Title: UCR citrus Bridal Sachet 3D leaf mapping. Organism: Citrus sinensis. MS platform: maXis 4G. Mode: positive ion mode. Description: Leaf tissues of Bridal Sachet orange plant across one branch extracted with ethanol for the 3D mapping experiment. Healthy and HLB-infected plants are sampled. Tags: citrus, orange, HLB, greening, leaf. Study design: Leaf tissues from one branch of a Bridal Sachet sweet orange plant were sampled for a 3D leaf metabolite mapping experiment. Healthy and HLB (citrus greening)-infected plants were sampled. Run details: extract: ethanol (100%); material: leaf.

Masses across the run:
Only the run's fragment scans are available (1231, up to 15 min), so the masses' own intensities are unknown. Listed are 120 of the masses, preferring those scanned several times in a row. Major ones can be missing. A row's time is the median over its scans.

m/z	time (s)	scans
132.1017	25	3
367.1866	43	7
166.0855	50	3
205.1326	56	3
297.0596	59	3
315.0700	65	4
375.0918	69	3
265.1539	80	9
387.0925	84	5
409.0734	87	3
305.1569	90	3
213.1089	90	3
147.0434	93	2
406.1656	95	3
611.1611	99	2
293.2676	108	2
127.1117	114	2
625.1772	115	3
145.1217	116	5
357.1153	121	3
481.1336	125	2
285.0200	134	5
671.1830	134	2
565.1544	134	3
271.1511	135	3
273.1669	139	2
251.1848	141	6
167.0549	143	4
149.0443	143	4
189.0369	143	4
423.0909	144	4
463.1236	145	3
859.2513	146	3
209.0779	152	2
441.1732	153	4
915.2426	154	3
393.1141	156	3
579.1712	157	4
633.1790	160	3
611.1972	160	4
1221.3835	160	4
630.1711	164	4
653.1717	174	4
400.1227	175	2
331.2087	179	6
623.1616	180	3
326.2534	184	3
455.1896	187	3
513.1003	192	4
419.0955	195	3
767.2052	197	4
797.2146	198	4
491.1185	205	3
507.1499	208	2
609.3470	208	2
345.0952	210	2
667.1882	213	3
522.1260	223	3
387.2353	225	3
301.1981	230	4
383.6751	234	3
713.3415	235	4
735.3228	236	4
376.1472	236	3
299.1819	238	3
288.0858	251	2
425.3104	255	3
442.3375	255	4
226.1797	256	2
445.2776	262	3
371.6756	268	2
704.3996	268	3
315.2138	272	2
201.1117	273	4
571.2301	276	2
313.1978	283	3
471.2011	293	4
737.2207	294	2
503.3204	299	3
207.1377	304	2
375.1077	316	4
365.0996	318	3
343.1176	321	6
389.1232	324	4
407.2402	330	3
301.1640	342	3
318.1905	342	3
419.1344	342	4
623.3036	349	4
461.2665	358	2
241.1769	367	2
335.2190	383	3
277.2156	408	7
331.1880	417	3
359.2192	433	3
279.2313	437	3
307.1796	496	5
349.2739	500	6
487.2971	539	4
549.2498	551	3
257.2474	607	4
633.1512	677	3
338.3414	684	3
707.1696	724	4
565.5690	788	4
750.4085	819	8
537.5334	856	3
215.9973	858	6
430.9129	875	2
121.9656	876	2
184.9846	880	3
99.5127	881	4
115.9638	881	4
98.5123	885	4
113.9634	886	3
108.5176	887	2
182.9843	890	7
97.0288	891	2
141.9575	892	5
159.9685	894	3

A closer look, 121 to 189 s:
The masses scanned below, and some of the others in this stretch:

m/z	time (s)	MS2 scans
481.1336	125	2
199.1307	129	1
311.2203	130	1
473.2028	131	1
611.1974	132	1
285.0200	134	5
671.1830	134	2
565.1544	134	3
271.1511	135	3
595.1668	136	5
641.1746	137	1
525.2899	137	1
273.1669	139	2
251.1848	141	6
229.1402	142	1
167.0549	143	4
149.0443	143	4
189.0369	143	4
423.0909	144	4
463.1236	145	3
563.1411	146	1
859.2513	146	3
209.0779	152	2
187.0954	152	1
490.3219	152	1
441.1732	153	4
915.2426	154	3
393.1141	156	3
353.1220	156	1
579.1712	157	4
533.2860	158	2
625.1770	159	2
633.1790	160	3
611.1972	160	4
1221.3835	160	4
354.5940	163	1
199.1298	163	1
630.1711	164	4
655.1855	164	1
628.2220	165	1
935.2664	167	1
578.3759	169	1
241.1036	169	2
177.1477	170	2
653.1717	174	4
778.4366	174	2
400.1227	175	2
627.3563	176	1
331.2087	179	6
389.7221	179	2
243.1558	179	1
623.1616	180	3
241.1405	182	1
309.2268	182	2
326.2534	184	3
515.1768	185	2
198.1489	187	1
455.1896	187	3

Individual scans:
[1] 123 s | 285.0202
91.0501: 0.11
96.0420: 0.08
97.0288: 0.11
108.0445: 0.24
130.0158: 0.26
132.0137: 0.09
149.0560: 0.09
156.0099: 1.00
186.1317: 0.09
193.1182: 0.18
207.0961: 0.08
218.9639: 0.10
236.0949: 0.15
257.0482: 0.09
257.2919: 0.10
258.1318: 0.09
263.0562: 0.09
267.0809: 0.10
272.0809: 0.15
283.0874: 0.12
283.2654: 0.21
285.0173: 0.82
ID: Tentatively Sulfaclozine, Nc1ccc(S(=O)(=O)Nc2cncc(Cl)n2)cc1 (C10H9ClN4O2S, [M+H]+).
Fragment ions:
m/z 91.0501 C2H7N2O2+
m/z 97.0288 C5H5O2+
m/z 108.0445 C6H6NO+
m/z 130.0158 C4H5ClN3+
m/z 156.0099 C6H6NO2S+
m/z 285.0173 C10H10ClN4O2S+ precursor
Possible structures for C10H9ClN4O2S [M+H]+ (probability):
Sulfaclozine, Nc1ccc(S(=O)(=O)Nc2cncc(Cl)n2)cc1, p=0.56
Sulfachloropyridazine, Nc1ccc(S(=O)(=O)Nc2ccc(Cl)nn2)cc1, p=0.36
other, p=0.08

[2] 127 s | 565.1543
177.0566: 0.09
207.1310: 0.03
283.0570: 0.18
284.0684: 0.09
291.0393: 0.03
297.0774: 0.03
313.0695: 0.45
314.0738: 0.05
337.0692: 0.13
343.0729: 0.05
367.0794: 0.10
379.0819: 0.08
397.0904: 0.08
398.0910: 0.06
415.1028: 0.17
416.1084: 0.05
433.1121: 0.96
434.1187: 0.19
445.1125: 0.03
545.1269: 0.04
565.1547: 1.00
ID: Ion C26H29O14+, likely [M+H]+ of C26H28O14; structure open. Class: Flavonoids.
Fragment ions:
m/z 283.0570 C16H11O5+
m/z 313.0695 C17H13O6+
m/z 337.0692 C19H13O6+
m/z 367.0794 C20H15O7+
m/z 397.0904 C21H17O8+
m/z 433.1121 C21H21O10+
m/z 565.1547 C26H29O14+ precursor
Possible structures for C26H28O14 [M+H]+ (probability):
Isovitexin 2''-O-arabinoside, O=c1cc(-c2ccc(O)cc2)oc2cc(O)c(C3OC(CO)C(O)C(O)C3OC3OCC(O)C(O)C3O)c(O)c12, p=0.10
O=c1cc(-c2ccc(O)cc2)oc2c(C3OC(CO)C(O)C(O)C3OC3OCC(O)C(O)C3O)c(O)cc(O)c12, p=0.06
O=c1cc(-c2ccc(O)cc2)oc2c(C3OC(CO)C(O)C(O)C3OC3OC(CO)C(O)C3O)c(O)cc(O)c12, p=0.04
other, p=0.80

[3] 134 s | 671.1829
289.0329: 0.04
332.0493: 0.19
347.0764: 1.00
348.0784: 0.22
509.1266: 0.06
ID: Ion C29H35O18+, likely [M+H]+ of C29H34O18; structure open.
Fragment ions:
m/z 289.0329 C14H9O7+
m/z 347.0764 C17H15O8+
m/z 509.1266 C23H25O13+
Possible structures for C29H34O18 [M+H]+ (probability):
COc1cc(-c2oc3cc(O)c(OC)c(O)c3c(=O)c2OC2OC(COC3OC(CO)C(O)C(O)C3O)C(O)C(O)C2O)ccc1O, p=0.08
Limocitrin 3-O-sophoroside, COc1cc(-c2oc3c(OC)c(O)cc(O)c3c(=O)c2OC2OC(CO)C(O)C(O)C2OC2OC(CO)C(O)C(O)C2O)ccc1O, p=0.03
COc1cc(-c2oc3c(OC)c(O)cc(O)c3c(=O)c2OC2OC(COC3OC(CO)C(O)C(O)C3O)C(O)C(O)C2O)ccc1O (in silico), p=0.03
other, p=0.86

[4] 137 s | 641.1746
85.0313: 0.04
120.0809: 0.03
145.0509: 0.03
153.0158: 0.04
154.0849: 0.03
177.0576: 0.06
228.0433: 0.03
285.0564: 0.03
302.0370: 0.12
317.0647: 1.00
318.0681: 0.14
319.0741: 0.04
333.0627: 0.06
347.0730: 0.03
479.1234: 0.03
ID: Ion C28H33O17+, likely [M+H]+ of C28H32O17; structure open.
Fragment ions:
m/z 317.0647 C16H13O7+
m/z 333.0627 C9H17O13+
Possible structures for C28H32O17 [M+H]+ (probability):
Isorhamnetin 3-gentiobioside, COc1cc(-c2oc3cc(O)cc(O)c3c(=O)c2OC2OC(COC3OC(CO)C(O)C(O)C3O)C(O)C(O)C2O)ccc1O, p=0.18
Isorhamnetin 3-sophoroside, COc1cc(-c2oc3cc(O)cc(O)c3c(=O)c2OC2OC(CO)C(O)C(O)C2OC2OC(CO)C(O)C(O)C2O)ccc1O, p=0.06
other, p=0.76

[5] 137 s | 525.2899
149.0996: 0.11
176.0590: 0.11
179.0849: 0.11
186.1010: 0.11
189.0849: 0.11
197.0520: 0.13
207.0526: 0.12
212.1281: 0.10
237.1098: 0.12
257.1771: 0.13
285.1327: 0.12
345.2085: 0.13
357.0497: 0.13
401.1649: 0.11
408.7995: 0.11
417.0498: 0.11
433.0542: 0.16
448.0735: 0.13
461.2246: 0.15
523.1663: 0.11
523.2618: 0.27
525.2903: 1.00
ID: Ion formula probably C22H46NaO12+. This ion alone may not settle the call.

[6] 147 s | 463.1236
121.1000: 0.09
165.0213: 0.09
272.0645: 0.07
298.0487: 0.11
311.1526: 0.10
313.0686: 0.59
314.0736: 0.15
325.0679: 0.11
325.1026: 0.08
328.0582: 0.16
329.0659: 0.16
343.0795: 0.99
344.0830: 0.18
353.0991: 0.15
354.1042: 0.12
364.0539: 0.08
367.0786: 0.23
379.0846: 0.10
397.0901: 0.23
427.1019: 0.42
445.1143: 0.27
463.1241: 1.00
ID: Composition C22H23O11+; not identified further. Class: Flavonoids.
Fragment ions:
m/z 121.1000 C9H13+
m/z 313.0686 C17H13O6+
m/z 325.0679 C18H13O6+
m/z 329.0659 C17H13O7+
m/z 343.0795 C18H15O7+
m/z 353.0991 C20H17O6+
m/z 367.0786 C20H15O7+
m/z 397.0901 C21H17O8+
m/z 427.1019 C22H19O9+ loss of 2 H2O
m/z 445.1143 C22H21O10+ loss of H2O
m/z 463.1241 C22H23O11+ precursor

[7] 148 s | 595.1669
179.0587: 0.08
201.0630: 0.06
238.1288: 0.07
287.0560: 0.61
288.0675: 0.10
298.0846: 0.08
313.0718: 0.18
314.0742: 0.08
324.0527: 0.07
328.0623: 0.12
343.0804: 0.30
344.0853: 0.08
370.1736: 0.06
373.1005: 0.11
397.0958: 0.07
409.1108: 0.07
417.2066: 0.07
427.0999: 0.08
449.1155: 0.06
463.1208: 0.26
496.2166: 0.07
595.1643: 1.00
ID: Composition C27H31O15+; not identified further.
Fragment ions:
m/z 287.0560 C15H11O6+
m/z 313.0718 C17H13O6+
m/z 343.0804 C18H15O7+
m/z 397.0958 C14H21O13+
m/z 409.1108 C19H21O10+
m/z 427.0999 C22H19O9+
m/z 463.1208 C22H23O11+
m/z 595.1643 C27H31O15+ precursor

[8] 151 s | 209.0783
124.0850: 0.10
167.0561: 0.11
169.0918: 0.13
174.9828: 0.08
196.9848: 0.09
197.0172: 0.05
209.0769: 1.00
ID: Ion formula probably C9H14NaO4+. This ion alone may not settle the call.

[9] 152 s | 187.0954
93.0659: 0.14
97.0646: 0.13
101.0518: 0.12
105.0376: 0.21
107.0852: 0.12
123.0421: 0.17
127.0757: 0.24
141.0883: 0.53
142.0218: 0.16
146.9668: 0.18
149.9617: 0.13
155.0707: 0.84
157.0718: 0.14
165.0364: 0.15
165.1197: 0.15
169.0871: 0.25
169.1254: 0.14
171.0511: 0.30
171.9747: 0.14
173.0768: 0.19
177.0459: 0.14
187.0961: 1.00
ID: Ion formula probably C9H15O4+.

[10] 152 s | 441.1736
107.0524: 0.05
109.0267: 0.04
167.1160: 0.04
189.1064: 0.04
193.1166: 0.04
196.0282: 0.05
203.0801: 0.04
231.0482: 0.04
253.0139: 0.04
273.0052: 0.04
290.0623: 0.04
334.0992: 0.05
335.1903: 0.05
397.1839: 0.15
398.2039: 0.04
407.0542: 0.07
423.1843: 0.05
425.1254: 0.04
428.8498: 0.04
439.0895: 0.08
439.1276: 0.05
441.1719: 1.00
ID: Ion formula probably C19H30NaO10+. A better scan would help confirm this.

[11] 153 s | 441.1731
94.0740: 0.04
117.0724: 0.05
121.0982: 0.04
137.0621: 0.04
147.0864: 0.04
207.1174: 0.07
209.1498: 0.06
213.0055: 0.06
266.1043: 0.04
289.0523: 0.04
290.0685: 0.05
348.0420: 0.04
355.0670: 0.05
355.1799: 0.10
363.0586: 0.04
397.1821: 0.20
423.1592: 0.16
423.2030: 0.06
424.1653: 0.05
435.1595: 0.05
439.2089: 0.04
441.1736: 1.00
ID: Ion formula probably C19H30NaO10+. A better scan would help confirm this.

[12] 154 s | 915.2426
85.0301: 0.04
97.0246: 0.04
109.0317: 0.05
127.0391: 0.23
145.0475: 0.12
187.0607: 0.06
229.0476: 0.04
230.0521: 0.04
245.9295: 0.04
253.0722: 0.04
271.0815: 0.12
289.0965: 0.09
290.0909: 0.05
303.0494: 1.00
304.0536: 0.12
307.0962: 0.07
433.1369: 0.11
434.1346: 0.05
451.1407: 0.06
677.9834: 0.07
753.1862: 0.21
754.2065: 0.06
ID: Ion C39H47O25+, likely [M+H]+ of C39H46O25; structure open.
Fragment ions:
m/z 127.0391 C6H7O3+
m/z 145.0475 C6H9O4+
m/z 187.0607 C8H11O5+
m/z 271.0815 C12H15O7+
m/z 303.0494 C15H11O7+
m/z 307.0962 C19H15O4+
m/z 753.1862 C33H37O20+

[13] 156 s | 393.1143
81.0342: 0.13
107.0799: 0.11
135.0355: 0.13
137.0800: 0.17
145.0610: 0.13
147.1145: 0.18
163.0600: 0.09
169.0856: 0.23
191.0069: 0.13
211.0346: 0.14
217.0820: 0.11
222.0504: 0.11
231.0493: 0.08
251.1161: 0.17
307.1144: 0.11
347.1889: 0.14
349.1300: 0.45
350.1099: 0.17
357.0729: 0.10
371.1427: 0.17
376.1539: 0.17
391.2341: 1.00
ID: Precursor loses HNCO to 350.1099, C3H2O3 to 307.1144, C6H8O6 to 217.0820. No confident formula. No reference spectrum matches.

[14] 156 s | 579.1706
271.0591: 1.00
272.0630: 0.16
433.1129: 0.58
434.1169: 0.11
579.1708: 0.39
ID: [M+H]+ of C27H30O14; a weak lead is Isorhoifolin, CC1OC(OCC2OC(Oc3cc(O)c4c(=O)cc(-c5ccc(O)cc5)oc4c3)C(O)C(O)C2O)C(O)C(O)C1O or something close to it.
Fragment ions:
m/z 271.0591 C15H11O5+
m/z 433.1129 C21H21O10+
m/z 579.1708 C27H31O14+ precursor

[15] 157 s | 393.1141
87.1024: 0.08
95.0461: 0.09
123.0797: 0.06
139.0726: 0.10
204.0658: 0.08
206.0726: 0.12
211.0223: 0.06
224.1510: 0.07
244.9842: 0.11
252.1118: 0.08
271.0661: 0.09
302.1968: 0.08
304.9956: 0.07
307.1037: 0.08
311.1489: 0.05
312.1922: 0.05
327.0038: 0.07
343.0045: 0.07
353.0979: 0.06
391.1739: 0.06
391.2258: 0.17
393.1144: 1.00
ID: Ion formula probably C17H22NaO9+. This ion alone may not settle the call.

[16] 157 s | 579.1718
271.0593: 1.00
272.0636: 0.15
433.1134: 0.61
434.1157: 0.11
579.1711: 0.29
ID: [M+H]+ of C27H30O14; a weak lead is Isorhoifolin, CC1OC(OCC2OC(Oc3cc(O)c4c(=O)cc(-c5ccc(O)cc5)oc4c3)C(O)C(O)C2O)C(O)C(O)C1O or something close to it.
Fragment ions:
m/z 271.0593 C15H11O5+
m/z 433.1134 C21H21O10+
m/z 579.1711 C27H31O14+ precursor

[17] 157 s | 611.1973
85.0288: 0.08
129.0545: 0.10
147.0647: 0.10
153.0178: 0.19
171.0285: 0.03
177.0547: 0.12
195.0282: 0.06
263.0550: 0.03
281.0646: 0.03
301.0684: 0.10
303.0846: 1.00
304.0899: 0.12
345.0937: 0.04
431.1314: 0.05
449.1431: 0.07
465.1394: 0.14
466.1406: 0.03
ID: Composition C28H35O15+; not identified further. Class: Flavonoids.
Fragment ions:
m/z 85.0288 C4H5O2+
m/z 129.0545 C6H9O3+
m/z 147.0647 C6H11O4+
m/z 153.0178 C7H5O4+
m/z 177.0547 C10H9O3+
m/z 195.0282 C9H7O5+
m/z 301.0684 C16H13O6+
m/z 303.0846 C16H15O6+
m/z 431.1314 C22H23O9+
m/z 449.1431 C22H25O10+
m/z 465.1394 C22H25O11+

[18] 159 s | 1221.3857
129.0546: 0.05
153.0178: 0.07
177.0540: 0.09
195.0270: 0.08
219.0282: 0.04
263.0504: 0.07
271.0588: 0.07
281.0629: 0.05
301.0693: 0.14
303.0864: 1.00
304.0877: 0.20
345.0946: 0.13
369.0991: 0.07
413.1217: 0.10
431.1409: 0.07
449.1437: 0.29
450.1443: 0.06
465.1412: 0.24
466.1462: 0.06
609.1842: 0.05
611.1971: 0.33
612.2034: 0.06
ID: Composition C56H69O30+; not identified further. Class: Flavonoids.
Fragment ions:
m/z 129.0546 C6H9O3+
m/z 153.0178 C7H5O4+
m/z 177.0540 C10H9O3+
m/z 195.0270 C9H7O5+
m/z 219.0282 C11H7O5+
m/z 271.0588 C15H11O5+
m/z 281.0629 C13H13O7+
m/z 301.0693 C16H13O6+
m/z 303.0864 C16H15O6+
m/z 345.0946 C18H17O7+
m/z 413.1217 C22H21O8+
m/z 449.1437 C22H25O10+

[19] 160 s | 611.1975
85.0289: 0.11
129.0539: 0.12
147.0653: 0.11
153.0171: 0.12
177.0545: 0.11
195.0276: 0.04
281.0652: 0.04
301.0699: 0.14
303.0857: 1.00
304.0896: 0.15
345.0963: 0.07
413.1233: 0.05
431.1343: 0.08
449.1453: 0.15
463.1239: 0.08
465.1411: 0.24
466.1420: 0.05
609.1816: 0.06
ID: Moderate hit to Hesperidin, COc1ccc(C2CC(=O)c3c(O)cc(OC4OC(COC5OC(C)C(O)C(O)C5O)C(O)C(O)C4O)cc3O2)cc1O; C28H34O15 as [M+H]+. The formula is firmer than the structure. The spectrum does not separate it from Neohesperidin (COc1ccc(C2CC(=O)c3c(O)cc(OC4OC(CO)C(O)C(O)C4OC4OC(C)C(O)C(O)C4O)cc3O2)cc1O). Compound class: Phenylpropanoids and polyketides / Flavonoids.
Fragment ions:
m/z 85.0289 C4H5O2+
m/z 129.0539 C6H9O3+
m/z 147.0653 C6H11O4+
m/z 153.0171 C7H5O4+
m/z 177.0545 C10H9O3+
m/z 195.0276 C9H7O5+
m/z 303.0857 C16H15O6+
m/z 345.0963 C18H17O7+
m/z 413.1233 C22H21O8+
m/z 431.1343 C22H23O9+
m/z 449.1453 C22H25O10+
m/z 465.1411 C22H25O11+

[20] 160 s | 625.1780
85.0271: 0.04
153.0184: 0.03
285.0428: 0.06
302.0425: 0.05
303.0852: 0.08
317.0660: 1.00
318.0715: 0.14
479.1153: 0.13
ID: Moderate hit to isorhamnetin-3-O-rutinoside, COc1cc(-c2oc3cc(O)cc(O)c3c(=O)c2OC2OC(COC3OC(C)C(O)C(O)C3O)C(O)C(O)C2O)ccc1O; C28H32O16 as [M+H]+. The formula is firmer than the structure. Ambiguous: Isorhamnetin 3-O-neohesperidoside (COc1cc(-c2oc3cc(O)cc(O)c3c(=O)c2OC2OC(CO)C(O)C(O)C2OC2OC(C)C(O)C(O)C2O)ccc1O) fits too.
Fragment ions:
m/z 85.0271 C4H5O2+
m/z 285.0428 C8H13O11+
m/z 317.0660 C16H13O7+
m/z 479.1153 C22H23O12+

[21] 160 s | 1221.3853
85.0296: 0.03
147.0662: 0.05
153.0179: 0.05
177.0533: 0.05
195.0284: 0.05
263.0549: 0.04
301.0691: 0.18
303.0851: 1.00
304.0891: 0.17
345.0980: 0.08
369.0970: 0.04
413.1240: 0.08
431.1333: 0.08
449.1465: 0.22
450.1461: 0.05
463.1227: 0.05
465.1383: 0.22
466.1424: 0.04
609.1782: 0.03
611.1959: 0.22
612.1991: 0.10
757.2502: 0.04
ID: Comes out with scan 19, and the two masses fit one molecule, C28H34O15, as [M+H]+ there and [2M+H]+ here. So this ion is probably C56H69O30+.
Fragment ions:
m/z 153.0179 C7H5O4+
m/z 177.0533 C10H9O3+
m/z 195.0284 C9H7O5+
m/z 263.0549 C13H11O6+
m/z 301.0691 C16H13O6+
m/z 303.0851 C16H15O6+
m/z 345.0980 C18H17O7+
m/z 431.1333 C22H23O9+
m/z 463.1227 C22H23O11+
m/z 465.1383 C22H25O11+

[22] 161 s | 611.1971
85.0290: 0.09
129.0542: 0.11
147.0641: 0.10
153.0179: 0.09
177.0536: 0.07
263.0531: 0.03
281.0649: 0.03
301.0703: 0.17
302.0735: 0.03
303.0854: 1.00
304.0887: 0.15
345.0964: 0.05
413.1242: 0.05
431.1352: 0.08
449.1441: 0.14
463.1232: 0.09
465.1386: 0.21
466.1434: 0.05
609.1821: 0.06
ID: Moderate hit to Hesperidin, C1(OCC2OC(Oc3cc(O)c4c(c3)OC(c3ccc(OC)c(O)c3)CC4=O)C(O)C(O)C2O)OC(C)C(O)C(O)C1O; C28H34O15 as [M+H]+. The formula is firmer than the structure. Ambiguous: Neohesperidin (COc1ccc(C2CC(=O)c3c(O)cc(OC4OC(CO)C(O)C(O)C4OC4OC(C)C(O)C(O)C4O)cc3O2)cc1O) fits too. Class: Flavonoids.
Fragment ions:
m/z 85.0290 C4H5O2+
m/z 129.0542 C6H9O3+
m/z 147.0641 C6H11O4+
m/z 153.0179 C7H5O4+
m/z 177.0536 C10H9O3+
m/z 263.0531 C13H11O6+
m/z 303.0854 C16H15O6+
m/z 345.0964 C18H17O7+
m/z 449.1441 C22H25O10+
m/z 465.1386 C22H25O11+

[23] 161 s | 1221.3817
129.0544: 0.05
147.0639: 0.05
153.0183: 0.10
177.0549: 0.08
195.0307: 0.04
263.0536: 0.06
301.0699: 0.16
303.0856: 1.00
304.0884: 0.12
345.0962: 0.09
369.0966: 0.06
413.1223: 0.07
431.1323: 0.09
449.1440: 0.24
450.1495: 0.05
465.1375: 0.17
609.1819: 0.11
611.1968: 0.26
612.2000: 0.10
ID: Comes out with scan 19, and together they fit one molecule, C28H34O15, as [M+H]+ there and [2M+H]+ here. The ion is then C56H69O30+.
Fragment ions:
m/z 129.0544 C6H9O3+
m/z 147.0639 C6H11O4+
m/z 153.0183 C7H5O4+
m/z 177.0549 C10H9O3+
m/z 263.0536 C13H11O6+
m/z 301.0699 C16H13O6+
m/z 303.0856 C16H15O6+
m/z 345.0962 C18H17O7+
m/z 369.0966 C20H17O7+
m/z 413.1223 C22H21O8+
m/z 431.1323 C22H23O9+
m/z 449.1440 C22H25O10+
m/z 465.1375 C22H25O11+

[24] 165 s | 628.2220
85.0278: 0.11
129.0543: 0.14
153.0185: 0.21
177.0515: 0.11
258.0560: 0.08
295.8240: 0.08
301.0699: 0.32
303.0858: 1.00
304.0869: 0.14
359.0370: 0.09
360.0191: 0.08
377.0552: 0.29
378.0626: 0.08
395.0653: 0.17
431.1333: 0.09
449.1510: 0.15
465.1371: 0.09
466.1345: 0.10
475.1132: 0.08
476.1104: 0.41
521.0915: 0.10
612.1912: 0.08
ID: Comes out with scan 19, and the two masses fit one molecule, C28H34O15, as [M+H]+ there and [M+NH4]+ here. Hesperidin, COc1ccc(C2CC(=O)c3c(O)cc(OC4OC(COC5OC(C)C(O)C(O)C5O)C(O)C(O)C4O)cc3O2)cc1O or a close isomer (C28H34O15, [M+NH4]+).
Fragment ions:
m/z 85.0278 C4H5O2+
m/z 129.0543 C6H9O3+
m/z 153.0185 C7H5O4+
m/z 301.0699 C16H13O6+
m/z 303.0858 C16H15O6+
m/z 360.0191 C12H10NO12+
m/z 377.0552 C10H17O15+
m/z 431.1333 C22H23O9+
m/z 465.1371 C22H25O11+
m/z 466.1345 C21H24NO11+
m/z 612.1912 C27H34NO15+ loss of CH4
Possible structures for C28H34O15 [M+NH4]+ (probability):
Hesperidin, COc1ccc(C2CC(=O)c3c(O)cc(OC4OC(COC5OC(C)C(O)C(O)C5O)C(O)C(O)C4O)cc3O2)cc1O, p=0.34
Neohesperidin, COc1ccc(C2CC(=O)c3c(O)cc(OC4OC(CO)C(O)C(O)C4OC4OC(C)C(O)C(O)C4O)cc3O2)cc1O, p=0.11
Clematin, COc1cc(C2CC(=O)c3c(O)cc(OC4OC(COC5OC(C)C(O)C(O)C5O)C(O)C(O)C4O)cc3O2)ccc1O, p=0.04
other, p=0.51

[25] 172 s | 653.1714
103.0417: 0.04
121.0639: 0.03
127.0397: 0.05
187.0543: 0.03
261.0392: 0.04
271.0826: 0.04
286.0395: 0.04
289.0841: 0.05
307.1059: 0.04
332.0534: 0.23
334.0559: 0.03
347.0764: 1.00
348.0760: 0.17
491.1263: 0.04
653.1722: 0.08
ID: Composition C29H33O17+; not identified further.
Fragment ions:
m/z 127.0397 C6H7O3+
m/z 289.0841 C19H13O3+
m/z 347.0764 C17H15O8+
m/z 653.1722 C29H33O17+ precursor

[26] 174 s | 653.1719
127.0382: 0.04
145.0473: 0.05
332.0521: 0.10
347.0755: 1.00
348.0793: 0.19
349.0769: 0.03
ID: Composition C29H33O17+; not identified further.
Fragment ions:
m/z 127.0382 C6H7O3+
m/z 347.0755 C17H15O8+

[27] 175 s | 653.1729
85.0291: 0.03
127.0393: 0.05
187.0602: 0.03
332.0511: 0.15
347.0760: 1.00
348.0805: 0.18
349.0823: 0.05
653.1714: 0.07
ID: Level 3: related to the [M+H]+ ion of Limocitrin 3-O-sophoroside, COc1cc(-c2oc3c(OC)c(O)cc(O)c3c(=O)c2OC2OC(CO)C(O)C(O)C2OC2OC(CO)C(O)C(O)C2O)ccc1O, with -H2O (-18.0106 Da). (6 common, 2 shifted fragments) That gives C29H33O17+. Probably water lost: an anhydro form, or an in-source dehydration ion of the same compound; the site is not known. The link is tentative.
Fragment ions:
m/z 85.0291 C4H5O2+
m/z 127.0393 C6H7O3+
m/z 347.0760 C17H15O8+
m/z 653.1714 C29H33O17+ precursor

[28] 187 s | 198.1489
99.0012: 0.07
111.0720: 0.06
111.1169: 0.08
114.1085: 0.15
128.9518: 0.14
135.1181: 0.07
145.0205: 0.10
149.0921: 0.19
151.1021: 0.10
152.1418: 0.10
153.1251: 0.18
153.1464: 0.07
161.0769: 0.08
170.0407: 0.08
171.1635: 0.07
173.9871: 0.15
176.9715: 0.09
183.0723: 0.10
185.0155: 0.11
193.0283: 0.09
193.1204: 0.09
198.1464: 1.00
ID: Ion formula probably C11H20NO2+. The call may need more than this one scan.

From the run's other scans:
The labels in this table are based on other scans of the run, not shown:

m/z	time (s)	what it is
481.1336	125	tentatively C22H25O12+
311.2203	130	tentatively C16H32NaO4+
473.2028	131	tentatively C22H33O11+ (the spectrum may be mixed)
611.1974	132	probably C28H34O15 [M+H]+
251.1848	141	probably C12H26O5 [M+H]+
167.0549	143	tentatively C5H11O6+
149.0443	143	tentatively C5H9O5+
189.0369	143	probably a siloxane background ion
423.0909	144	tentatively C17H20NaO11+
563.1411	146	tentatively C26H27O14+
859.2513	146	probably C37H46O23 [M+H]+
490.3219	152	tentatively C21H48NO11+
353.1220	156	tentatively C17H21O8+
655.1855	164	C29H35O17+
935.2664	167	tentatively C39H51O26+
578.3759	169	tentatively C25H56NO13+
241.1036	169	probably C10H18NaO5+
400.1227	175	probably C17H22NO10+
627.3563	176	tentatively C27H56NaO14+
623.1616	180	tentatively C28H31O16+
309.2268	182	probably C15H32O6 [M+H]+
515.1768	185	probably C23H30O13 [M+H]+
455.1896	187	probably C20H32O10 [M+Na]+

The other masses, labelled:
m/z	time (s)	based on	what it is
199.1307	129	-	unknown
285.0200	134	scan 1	tentatively Sulfaclozine, C10H9ClN4O2S [M+H]+, often an added standard
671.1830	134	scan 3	probably C29H34O18 [M+H]+
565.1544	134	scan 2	probably C26H28O14 [M+H]+
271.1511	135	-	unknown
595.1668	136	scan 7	C27H31O15+
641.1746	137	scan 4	probably C28H32O17 [M+H]+
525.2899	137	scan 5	tentatively C22H46NaO12+
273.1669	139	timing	probably [M+Na]+ of the molecule that gives 251.1848 (C12H26O5)
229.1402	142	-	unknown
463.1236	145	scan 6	C22H23O11+
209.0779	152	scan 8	tentatively C9H14NaO4+
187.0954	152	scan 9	tentatively C9H15O4+
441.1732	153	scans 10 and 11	tentatively C19H30NaO10+
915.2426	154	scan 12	probably C39H46O25 [M+H]+
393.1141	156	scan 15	tentatively C17H22NaO9+
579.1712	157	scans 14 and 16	tentatively Isorhoifolin or an isomer, C27H30O14 [M+H]+
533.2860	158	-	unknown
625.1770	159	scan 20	tentatively isorhamnetin-3-O-rutinoside or an isomer, C28H32O16 [M+H]+
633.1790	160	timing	probably [M+Na]+ of the molecule that gives 628.2220 (Hesperidin or an isomer)
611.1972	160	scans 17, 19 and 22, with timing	probably [M+H]+ of the molecule that gives 628.2220 (Hesperidin or an isomer)
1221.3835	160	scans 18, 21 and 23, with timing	probably [2M+H]+ of the molecule that gives 628.2220 (Hesperidin or an isomer)
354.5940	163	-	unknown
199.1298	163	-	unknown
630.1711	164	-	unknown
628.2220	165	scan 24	Hesperidin or an isomer, C28H34O15 [M+NH4]+
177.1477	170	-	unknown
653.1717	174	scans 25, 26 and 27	C29H33O17+
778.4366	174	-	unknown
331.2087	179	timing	probably [M+Na]+ of the molecule that gives 309.2268 (C15H32O6)
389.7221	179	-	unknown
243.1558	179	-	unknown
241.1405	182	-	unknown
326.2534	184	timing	probably [M+NH4]+ of the molecule that gives 309.2268 (C15H32O6)
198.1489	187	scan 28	tentatively C11H20NO2+

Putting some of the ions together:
- At 141 s, 2 masses probably come from one molecule, C12H26O5: 251.1848 [M+H]+ and 273.1669 [M+Na]+.
- At 165 s, 4 masses probably come from one molecule, Hesperidin or an isomer (C28H34O15): 628.2220 [M+NH4]+, 611.1972 [M+H]+, 633.1790 [M+Na]+ and 1221.3835 [2M+H]+.
- At 182 s, 3 masses probably come from one molecule, C15H32O6: 309.2268 [M+H]+, 331.2087 [M+Na]+ and 326.2534 [M+NH4]+.